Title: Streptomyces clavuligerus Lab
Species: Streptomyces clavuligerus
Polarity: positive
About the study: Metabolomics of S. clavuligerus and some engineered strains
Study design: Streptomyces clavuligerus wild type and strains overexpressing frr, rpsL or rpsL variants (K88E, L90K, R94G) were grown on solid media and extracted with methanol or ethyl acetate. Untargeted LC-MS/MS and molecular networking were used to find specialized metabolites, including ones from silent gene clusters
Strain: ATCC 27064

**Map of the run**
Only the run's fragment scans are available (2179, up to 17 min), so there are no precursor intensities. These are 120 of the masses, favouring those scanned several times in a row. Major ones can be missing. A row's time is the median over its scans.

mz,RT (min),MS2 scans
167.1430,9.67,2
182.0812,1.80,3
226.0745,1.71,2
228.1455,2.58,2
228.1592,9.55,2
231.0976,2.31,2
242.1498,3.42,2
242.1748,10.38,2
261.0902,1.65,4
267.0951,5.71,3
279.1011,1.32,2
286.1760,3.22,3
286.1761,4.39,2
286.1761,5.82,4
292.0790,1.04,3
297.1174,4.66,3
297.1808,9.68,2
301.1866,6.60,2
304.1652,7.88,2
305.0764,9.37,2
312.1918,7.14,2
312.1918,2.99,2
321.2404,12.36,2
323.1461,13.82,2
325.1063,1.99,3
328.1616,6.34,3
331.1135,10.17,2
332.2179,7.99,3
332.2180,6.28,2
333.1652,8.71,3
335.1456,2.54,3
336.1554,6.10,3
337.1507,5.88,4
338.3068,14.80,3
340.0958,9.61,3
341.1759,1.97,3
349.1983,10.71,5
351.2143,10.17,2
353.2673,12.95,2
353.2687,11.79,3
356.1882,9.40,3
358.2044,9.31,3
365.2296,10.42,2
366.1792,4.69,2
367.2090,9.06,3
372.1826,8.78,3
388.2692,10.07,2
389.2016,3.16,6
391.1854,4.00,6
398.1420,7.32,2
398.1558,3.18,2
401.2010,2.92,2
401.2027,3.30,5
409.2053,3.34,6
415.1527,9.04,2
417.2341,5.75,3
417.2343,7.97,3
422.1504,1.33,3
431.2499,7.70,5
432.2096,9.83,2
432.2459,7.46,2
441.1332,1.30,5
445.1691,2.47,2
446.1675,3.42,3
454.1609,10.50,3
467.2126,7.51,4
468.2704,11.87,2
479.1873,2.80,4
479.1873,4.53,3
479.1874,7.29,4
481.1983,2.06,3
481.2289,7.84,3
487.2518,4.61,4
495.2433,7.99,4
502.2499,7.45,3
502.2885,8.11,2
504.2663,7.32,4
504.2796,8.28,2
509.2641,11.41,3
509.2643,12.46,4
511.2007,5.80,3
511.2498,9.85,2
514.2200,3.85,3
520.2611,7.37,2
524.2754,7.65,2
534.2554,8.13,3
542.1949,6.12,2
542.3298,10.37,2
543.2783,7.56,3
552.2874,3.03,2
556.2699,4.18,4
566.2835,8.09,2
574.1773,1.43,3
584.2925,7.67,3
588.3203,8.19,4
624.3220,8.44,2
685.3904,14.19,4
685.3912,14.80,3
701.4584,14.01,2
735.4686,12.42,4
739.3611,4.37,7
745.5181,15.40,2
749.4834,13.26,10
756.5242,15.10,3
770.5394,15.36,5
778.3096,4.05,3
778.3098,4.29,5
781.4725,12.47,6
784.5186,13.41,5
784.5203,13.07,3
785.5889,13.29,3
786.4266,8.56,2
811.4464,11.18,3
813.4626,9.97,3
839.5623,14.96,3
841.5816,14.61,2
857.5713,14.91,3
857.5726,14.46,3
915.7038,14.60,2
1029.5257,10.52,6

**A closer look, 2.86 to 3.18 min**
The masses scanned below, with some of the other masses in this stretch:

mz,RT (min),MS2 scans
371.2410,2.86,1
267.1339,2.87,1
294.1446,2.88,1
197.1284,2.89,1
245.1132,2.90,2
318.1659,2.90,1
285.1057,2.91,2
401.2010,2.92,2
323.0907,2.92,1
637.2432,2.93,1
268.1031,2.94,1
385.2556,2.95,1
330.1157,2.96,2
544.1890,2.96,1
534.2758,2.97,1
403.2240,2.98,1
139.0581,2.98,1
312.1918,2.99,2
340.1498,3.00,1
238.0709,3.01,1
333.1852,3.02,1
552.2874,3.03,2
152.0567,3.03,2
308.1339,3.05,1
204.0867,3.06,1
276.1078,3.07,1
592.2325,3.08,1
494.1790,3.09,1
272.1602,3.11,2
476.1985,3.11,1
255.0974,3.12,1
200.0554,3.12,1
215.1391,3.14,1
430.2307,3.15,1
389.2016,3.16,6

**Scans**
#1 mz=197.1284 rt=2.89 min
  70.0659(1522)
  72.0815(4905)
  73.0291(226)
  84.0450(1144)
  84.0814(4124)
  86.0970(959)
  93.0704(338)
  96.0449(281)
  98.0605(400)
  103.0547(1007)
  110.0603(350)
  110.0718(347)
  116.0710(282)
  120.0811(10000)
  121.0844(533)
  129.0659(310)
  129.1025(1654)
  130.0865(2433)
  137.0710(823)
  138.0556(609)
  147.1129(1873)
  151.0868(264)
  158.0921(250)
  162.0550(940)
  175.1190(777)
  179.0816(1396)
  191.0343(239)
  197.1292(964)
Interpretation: Best ion formula, uncertain: C10H17N2O2+.
Possible structures for C10H13NO2 [M+NH4]+ (probability):
Methyl l-phenylalaninate, COC(=O)C(N)Cc1ccccc1, p=11%
none of these, p=89%
Peak formulas, by exact mass:
70.0659 = C4H8N+
72.0815 = C4H10N+
84.0450 = C4H6NO+
84.0814 = C5H10N+
86.0970 = C5H12N+
103.0547 = C8H7+
120.0811 = C8H10N+ (C2H7NO2 lost)
129.1025 = C6H13N2O+ (C4H4O lost)
130.0865 = C6H12NO2+ (C4H5N lost)
137.0710 = C7H9N2O+ (C3H8O lost)
138.0556 = C7H8NO2+ (C3H9N lost)
147.1129 = C6H15N2O2+ (C4H2 lost)
197.1292 = C10H17N2O2+ precursor

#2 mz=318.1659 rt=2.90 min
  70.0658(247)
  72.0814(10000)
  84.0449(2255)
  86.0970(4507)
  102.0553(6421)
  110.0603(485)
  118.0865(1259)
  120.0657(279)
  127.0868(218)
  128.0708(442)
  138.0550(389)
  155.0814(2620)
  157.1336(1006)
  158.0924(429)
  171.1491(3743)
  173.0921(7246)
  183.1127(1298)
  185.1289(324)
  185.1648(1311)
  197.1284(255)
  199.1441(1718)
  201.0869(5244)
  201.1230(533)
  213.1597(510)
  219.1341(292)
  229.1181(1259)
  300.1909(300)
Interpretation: C13H24N3O6+; most likely C13H23N3O6 as [M+H]+. No structure assigned.
Possible structures for C13H23N3O6 [M+H]+ (probability):
Ala-Glu-Val, CC(N)C(=O)NC(CCC(=O)O)C(=O)NC(C(=O)O)C(C)C, p=32%
none of these, p=68%
Peak formulas, by exact mass:
72.0814 = C4H10N+
84.0449 = C4H6NO+
86.0970 = C5H12N+
102.0553 = C4H8NO2+
110.0603 = C6H8NO+
118.0865 = C5H12NO2+
128.0708 = C6H10NO2+
155.0814 = C7H11N2O2+
157.1336 = C8H17N2O+
158.0924 = C6H12N3O2+
171.1491 = C9H19N2O+
173.0921 = C7H13N2O3+
183.1127 = C9H15N2O2+
185.1648 = C10H21N2O+
199.1441 = C10H19N2O2+
201.0869 = C8H13N2O4+
201.1230 = C9H17N2O3+
213.1597 = C11H21N2O2+
229.1181 = C10H17N2O4+ (C3H7NO2 lost)

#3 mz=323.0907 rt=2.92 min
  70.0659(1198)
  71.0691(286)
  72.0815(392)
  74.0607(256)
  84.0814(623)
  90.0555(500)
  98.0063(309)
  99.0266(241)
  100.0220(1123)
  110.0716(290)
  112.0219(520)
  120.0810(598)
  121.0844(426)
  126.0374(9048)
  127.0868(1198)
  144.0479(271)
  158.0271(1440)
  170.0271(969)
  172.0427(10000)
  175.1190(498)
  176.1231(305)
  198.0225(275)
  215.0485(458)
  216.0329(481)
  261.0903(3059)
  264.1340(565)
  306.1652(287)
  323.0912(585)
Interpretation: Candidate ion formulas, none certain: C11H19N2O7S+ 0.72. If right, neutral C11H18N2O7S, [M+H]+. If C11H19N2O7S+: fragment formulas: 261.0903 C10H17N2O4S+, 216.0329 C8H10NO4S+, 215.0485 C8H11N2O3S+, 172.0427 C7H10NO2S+, 170.0271 C7H8NO2S+, 158.0271 C6H8NO2S+, 127.0868 C6H11N2O+, 126.0374 C6H8NS+, 120.0810 C8H10N+, 112.0219 C5H6NS+, 100.0220 C4H6NS+, 90.0555 C3H8NO2+, 84.0814 C5H10N+, 70.0659 C4H8N+. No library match.

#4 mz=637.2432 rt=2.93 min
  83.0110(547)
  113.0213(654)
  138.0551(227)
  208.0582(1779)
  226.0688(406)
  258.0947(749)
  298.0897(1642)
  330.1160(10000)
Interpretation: The ion is C24H42N2NaO16+.
Peak formulas, by exact mass:
83.0110 = C2H4NaO2+
113.0213 = C3H6NaO3+
208.0582 = C8H11NNaO4+
226.0688 = C8H13NNaO5+
258.0947 = C9H17NNaO6+
298.0897 = C11H17NNaO7+
330.1160 = C12H21NNaO8+

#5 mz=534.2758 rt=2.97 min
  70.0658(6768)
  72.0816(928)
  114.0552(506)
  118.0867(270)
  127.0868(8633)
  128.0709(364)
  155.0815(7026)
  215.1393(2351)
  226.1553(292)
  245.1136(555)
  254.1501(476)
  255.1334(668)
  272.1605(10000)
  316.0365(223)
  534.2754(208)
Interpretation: Fragments with one fitting formula: 155.0815 C7H11N2O2+, 127.0868 C6H11N2O+, 114.0552 C5H8NO2+. Formula: undetermined. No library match.

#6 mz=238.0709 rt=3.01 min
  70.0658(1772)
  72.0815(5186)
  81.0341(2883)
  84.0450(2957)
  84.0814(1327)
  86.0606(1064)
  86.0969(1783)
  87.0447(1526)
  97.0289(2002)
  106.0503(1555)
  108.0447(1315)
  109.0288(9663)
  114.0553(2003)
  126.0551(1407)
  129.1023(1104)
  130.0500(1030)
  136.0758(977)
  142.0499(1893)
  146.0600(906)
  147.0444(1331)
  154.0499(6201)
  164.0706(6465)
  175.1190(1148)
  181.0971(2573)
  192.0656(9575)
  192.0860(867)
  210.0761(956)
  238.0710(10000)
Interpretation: C11H12NO5+; most likely C11H11NO5 as [M+H]+. No structure assigned. Likely class: Carboxylic acids and derivatives.
Possible structures for C11H11NO5 [M+H]+ (probability):
O=C(CN1C(=O)CCC1C(=O)O)c1ccco1, p=38%
none of these, p=62%
Peak formulas, by exact mass:
70.0658 = C4H8N+
81.0341 = C5H5O+
84.0450 = C4H6NO+
86.0606 = C4H8NO+
87.0447 = C4H7O2+
97.0289 = C5H5O2+
106.0503 = C3H8NO3+
108.0447 = C6H6NO+
109.0288 = C6H5O2+
114.0553 = C5H8NO2+
126.0551 = C6H8NO2+
130.0500 = C5H8NO3+
136.0758 = C8H10NO+
142.0499 = C6H8NO3+ (C5H4O2 lost)
146.0600 = C9H8NO+ (C2H4O4 lost)
147.0444 = C9H7O2+ (C2H5NO3 lost)
154.0499 = C7H8NO3+ (C4H4O2 lost)
164.0706 = C9H10NO2+ (C2H2O3 lost)
192.0656 = C10H10NO3+ (CH2O2 lost)
210.0761 = C10H12NO4+ (CO lost)
238.0710 = C11H12NO5+ precursor

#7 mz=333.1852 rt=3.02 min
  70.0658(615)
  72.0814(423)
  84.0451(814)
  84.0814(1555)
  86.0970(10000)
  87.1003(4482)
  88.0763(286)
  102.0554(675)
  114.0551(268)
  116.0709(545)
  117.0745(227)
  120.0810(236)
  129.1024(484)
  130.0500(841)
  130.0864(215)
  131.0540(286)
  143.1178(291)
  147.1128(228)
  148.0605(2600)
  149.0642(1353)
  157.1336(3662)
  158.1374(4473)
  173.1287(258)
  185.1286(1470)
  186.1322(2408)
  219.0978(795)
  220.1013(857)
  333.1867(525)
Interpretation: Fragments with one fitting formula: 157.1336 C8H17N2O+, 130.0500 C5H8NO3+, 116.0709 C5H10NO2+, 102.0554 C4H8NO2+, 86.0970 C5H12N+, 84.0814 C5H10N+, 84.0451 C4H6NO+. Formula: undetermined. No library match.

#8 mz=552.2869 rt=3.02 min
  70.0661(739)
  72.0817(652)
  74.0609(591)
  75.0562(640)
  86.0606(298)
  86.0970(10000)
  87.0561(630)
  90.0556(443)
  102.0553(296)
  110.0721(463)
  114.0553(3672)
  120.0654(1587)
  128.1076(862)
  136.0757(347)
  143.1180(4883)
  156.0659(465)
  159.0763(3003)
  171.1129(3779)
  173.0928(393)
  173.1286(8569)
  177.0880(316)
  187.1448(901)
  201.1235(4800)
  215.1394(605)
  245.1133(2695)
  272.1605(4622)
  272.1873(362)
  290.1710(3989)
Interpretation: Fragments with one fitting formula: 173.1286 C8H17N2O2+, 171.1129 C8H15N2O2+, 159.0763 C6H11N2O3+, 143.1180 C7H15N2O+, 128.1076 C7H14NO+, 120.0654 C4H10NO3+, 114.0553 C5H8NO2+, 86.0970 C5H12N+. Formula: undetermined. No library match.

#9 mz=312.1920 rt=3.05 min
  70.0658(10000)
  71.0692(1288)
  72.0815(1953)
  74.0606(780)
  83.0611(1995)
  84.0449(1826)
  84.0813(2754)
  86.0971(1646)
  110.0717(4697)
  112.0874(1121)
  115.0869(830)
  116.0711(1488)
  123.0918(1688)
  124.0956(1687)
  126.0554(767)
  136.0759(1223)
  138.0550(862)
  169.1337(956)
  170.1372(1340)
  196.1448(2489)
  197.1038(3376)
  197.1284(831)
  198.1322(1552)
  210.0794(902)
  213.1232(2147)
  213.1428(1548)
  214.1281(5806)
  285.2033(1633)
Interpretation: [M+H]+ of C15H25N3O4; a weak lead is Val-pro-pro, CC(C)C(N)C(=O)N1CCCC1C(=O)N1CCCC1C(=O)O or something close to it.
Possible structures for C15H25N3O4 [M+H]+ (probability):
Val-pro-pro, CC(C)C(N)C(=O)N1CCCC1C(=O)N1CCCC1C(=O)O, p=43%
Pro-Val-Pro, CC(C)C(NC(=O)C1CCCN1)C(=O)N1CCCC1C(=O)O, p=5%
none of these, p=52%
Peak formulas, by exact mass:
70.0658 = C4H8N+
72.0815 = C4H10N+
74.0606 = C3H8NO+
83.0611 = C4H7N2+
84.0449 = C4H6NO+
84.0813 = C5H10N+
86.0971 = C5H12N+
110.0717 = C5H8N3+
112.0874 = C5H10N3+
115.0869 = C5H11N2O+
116.0711 = C5H10NO2+
123.0918 = C7H11N2+
126.0554 = C6H8NO2+
136.0759 = C8H10NO+
138.0550 = C7H8NO2+
169.1337 = C9H17N2O+
196.1448 = C10H18N3O+
197.1284 = C10H17N2O2+
213.1232 = C10H17N2O3+ (C5H9NO lost)

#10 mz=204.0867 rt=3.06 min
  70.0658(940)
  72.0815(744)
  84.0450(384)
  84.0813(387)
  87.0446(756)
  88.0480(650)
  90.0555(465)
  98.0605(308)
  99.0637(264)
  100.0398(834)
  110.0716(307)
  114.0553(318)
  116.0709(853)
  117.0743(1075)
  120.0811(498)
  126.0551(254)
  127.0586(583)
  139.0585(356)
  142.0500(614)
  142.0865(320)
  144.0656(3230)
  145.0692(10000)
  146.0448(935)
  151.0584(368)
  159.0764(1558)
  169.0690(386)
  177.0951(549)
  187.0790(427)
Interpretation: C8H14NO5+; most likely C8H13NO5 as [M+H]+. No structure assigned. Much of the strong signal is not assigned to this ion.

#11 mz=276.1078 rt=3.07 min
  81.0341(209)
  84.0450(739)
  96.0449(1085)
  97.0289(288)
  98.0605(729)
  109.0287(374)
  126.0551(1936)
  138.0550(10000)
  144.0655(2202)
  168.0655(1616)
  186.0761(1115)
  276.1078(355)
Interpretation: The ion is C11H18NO7+.
Peak formulas, by exact mass:
84.0450 = C4H6NO+
96.0449 = C5H6NO+
98.0605 = C5H8NO+
126.0551 = C6H8NO2+
138.0550 = C7H8NO2+
144.0655 = C6H10NO3+
168.0655 = C8H10NO3+
186.0761 = C8H12NO4+ (C3H6O3 lost)
276.1078 = C11H18NO7+ precursor

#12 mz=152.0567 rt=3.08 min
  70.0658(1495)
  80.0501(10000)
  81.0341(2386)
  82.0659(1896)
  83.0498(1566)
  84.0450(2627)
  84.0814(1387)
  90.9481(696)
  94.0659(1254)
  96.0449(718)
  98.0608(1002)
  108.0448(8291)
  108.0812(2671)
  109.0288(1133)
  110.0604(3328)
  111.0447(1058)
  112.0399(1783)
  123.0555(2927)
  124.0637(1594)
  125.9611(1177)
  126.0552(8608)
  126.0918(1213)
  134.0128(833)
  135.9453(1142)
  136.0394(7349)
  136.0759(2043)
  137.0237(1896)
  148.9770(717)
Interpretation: Best ion formula, uncertain: C5H6N5O+. A better scan would help confirm this. Much of the strong signal is not assigned to this ion.

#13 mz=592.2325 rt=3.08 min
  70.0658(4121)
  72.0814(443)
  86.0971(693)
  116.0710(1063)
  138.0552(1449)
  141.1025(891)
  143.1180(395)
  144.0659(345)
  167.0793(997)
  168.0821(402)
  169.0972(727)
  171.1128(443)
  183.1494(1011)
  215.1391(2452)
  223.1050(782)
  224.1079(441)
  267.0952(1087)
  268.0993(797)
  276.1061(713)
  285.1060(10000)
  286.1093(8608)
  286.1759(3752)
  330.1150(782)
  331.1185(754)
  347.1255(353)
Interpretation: Fragments with one fitting formula: 169.0972 C8H13N2O2+, 141.1025 C7H13N2O+, 138.0552 C7H8NO2+, 116.0710 C5H10NO2+, 86.0971 C5H12N+. Formula: undetermined. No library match.

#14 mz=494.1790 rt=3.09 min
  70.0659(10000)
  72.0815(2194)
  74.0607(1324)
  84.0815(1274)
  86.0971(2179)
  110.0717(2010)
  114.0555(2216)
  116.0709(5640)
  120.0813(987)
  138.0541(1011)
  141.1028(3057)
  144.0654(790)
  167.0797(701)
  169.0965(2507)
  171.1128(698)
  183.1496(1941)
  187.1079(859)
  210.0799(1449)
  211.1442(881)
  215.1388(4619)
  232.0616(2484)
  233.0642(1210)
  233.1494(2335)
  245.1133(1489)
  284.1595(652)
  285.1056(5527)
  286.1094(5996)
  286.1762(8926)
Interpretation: Fragments with one fitting formula: 171.1128 C8H15N2O2+, 144.0654 C6H10NO3+, 141.1028 C7H13N2O+, 120.0813 C8H10N+, 116.0709 C5H10NO2+, 114.0555 C5H8NO2+, 110.0717 C5H8N3+, 86.0971 C5H12N+, 74.0607 C3H8NO+. Formula: undetermined. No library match.

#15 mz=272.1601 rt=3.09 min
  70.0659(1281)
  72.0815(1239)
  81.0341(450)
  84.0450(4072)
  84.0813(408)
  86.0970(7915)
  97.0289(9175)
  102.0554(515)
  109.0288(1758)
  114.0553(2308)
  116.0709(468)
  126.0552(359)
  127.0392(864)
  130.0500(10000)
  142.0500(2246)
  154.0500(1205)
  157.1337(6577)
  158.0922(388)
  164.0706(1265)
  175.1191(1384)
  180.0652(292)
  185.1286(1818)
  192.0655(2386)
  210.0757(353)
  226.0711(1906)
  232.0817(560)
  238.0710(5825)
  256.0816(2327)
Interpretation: Best ion formula, uncertain: C12H22N3O4+. Another ion of the same compound would help confirm this.
Peak formulas, by exact mass:
70.0659 = C4H8N+
72.0815 = C4H10N+
81.0341 = C5H5O+
84.0450 = C4H6NO+
84.0813 = C5H10N+
86.0970 = C5H12N+
97.0289 = C5H5O2+
102.0554 = C4H8NO2+
109.0288 = C6H5O2+
114.0553 = C5H8NO2+
116.0709 = C5H10NO2+
127.0392 = C6H7O3+
130.0500 = C5H8NO3+
142.0500 = C6H8NO3+
154.0500 = C7H8NO3+
157.1337 = C8H17N2O+
164.0706 = C9H10NO2+
185.1286 = C9H17N2O2+ (C3H5NO2 lost)

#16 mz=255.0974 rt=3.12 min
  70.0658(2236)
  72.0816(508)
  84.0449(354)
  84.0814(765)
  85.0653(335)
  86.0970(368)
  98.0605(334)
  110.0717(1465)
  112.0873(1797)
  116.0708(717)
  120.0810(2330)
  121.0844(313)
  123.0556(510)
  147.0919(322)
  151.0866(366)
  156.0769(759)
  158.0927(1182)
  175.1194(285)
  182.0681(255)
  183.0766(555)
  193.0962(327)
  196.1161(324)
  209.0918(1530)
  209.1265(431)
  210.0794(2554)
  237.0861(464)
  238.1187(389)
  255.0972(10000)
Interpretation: Best ion formula, uncertain: C11H15N2O5+. This spectrum alone may not be enough to confirm it.
Peak formulas, by exact mass:
70.0658 = C4H8N+
72.0816 = C4H10N+
84.0449 = C4H6NO+
84.0814 = C5H10N+
85.0653 = C5H9O+
86.0970 = C5H12N+
98.0605 = C5H8NO+
116.0708 = C5H10NO2+
120.0810 = C8H10N+
123.0556 = C6H7N2O+
147.0919 = C9H11N2+
151.0866 = C8H11N2O+
183.0766 = C8H11N2O3+ (C3H4O2 lost)
209.0918 = C10H13N2O3+ (CH2O2 lost)
255.0972 = C11H15N2O5+ precursor

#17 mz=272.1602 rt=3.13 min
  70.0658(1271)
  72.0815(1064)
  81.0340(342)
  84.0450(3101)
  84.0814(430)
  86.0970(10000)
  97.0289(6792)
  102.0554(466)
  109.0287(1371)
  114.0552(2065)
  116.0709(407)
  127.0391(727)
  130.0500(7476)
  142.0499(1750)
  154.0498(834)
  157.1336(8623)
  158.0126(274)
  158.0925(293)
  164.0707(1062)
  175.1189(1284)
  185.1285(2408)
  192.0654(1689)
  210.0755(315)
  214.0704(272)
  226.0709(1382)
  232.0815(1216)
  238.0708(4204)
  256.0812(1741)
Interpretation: Best ion formula, uncertain: C12H22N3O4+. Another ion of the same compound would help confirm this.
Peak formulas, by exact mass:
70.0658 = C4H8N+
72.0815 = C4H10N+
84.0450 = C4H6NO+
84.0814 = C5H10N+
86.0970 = C5H12N+
97.0289 = C5H5O2+
102.0554 = C4H8NO2+
109.0287 = C6H5O2+
114.0552 = C5H8NO2+
116.0709 = C5H10NO2+
127.0391 = C6H7O3+
130.0500 = C5H8NO3+
142.0499 = C6H8NO3+
154.0498 = C7H8NO3+
157.1336 = C8H17N2O+
164.0707 = C9H10NO2+
185.1285 = C9H17N2O2+ (C3H5NO2 lost)

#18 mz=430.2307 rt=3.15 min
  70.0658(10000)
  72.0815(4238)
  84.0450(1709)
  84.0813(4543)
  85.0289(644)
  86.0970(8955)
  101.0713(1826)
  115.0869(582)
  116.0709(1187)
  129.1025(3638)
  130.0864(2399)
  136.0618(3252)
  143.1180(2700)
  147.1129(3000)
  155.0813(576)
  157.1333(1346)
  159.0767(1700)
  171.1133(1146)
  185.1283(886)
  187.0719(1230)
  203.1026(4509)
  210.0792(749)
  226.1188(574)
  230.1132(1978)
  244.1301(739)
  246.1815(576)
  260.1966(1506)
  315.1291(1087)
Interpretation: Fragments with one fitting formula: 171.1133 C8H15N2O2+, 159.0767 C6H11N2O3+, 155.0813 C7H11N2O2+, 147.1129 C6H15N2O2+, 143.1180 C7H15N2O+, 136.0618 C5H6N5+, 130.0864 C6H12NO2+, 129.1025 C6H13N2O+, 116.0709 C5H10NO2+, 115.0869 C5H11N2O+, 101.0713 C4H9N2O+, 86.0970 C5H12N+, 85.0289 C4H5O2+, 84.0813 C5H10N+, 84.0450 C4H6NO+. Formula: undetermined. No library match.

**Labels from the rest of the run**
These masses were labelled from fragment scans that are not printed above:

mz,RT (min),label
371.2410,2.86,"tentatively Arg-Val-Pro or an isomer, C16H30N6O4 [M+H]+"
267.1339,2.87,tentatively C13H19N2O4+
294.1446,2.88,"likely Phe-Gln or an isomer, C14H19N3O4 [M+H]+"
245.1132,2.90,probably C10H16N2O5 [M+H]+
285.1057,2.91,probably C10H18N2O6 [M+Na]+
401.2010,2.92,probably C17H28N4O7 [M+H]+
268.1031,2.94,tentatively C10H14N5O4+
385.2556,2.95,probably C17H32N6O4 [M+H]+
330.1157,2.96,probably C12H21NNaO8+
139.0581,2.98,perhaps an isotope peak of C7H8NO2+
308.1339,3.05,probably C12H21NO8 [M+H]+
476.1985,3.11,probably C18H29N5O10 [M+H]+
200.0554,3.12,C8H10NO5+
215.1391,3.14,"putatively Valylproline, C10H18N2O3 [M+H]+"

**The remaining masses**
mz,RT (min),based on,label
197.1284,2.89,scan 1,tentatively C10H17N2O2+
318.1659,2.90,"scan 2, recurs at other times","probably C13H23N3O6 [M+H]+ (perhaps background, or a peak's tail)"
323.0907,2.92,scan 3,no label
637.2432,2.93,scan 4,C24H42N2NaO16+
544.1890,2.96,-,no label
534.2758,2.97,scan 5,no label
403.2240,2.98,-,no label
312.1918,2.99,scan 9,"tentatively Val-pro-pro or an isomer, C15H25N3O4 [M+H]+"
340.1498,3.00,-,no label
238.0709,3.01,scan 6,probably C11H11NO5 [M+H]+
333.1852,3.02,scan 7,no label
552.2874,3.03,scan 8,no label
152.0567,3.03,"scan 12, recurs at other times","tentatively C5H6N5O+ (the spectrum may be mixed) (perhaps background, or a peak's tail)"
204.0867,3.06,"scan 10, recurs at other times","probably C8H13NO5 [M+H]+ (the spectrum may be mixed) (perhaps background, or a peak's tail)"
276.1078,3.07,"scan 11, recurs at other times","C11H18NO7+ (perhaps background, or a peak's tail)"
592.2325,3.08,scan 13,no label
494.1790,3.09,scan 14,no label
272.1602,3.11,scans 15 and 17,tentatively C12H22N3O4+
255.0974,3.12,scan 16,tentatively C11H15N2O5+
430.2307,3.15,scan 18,no label
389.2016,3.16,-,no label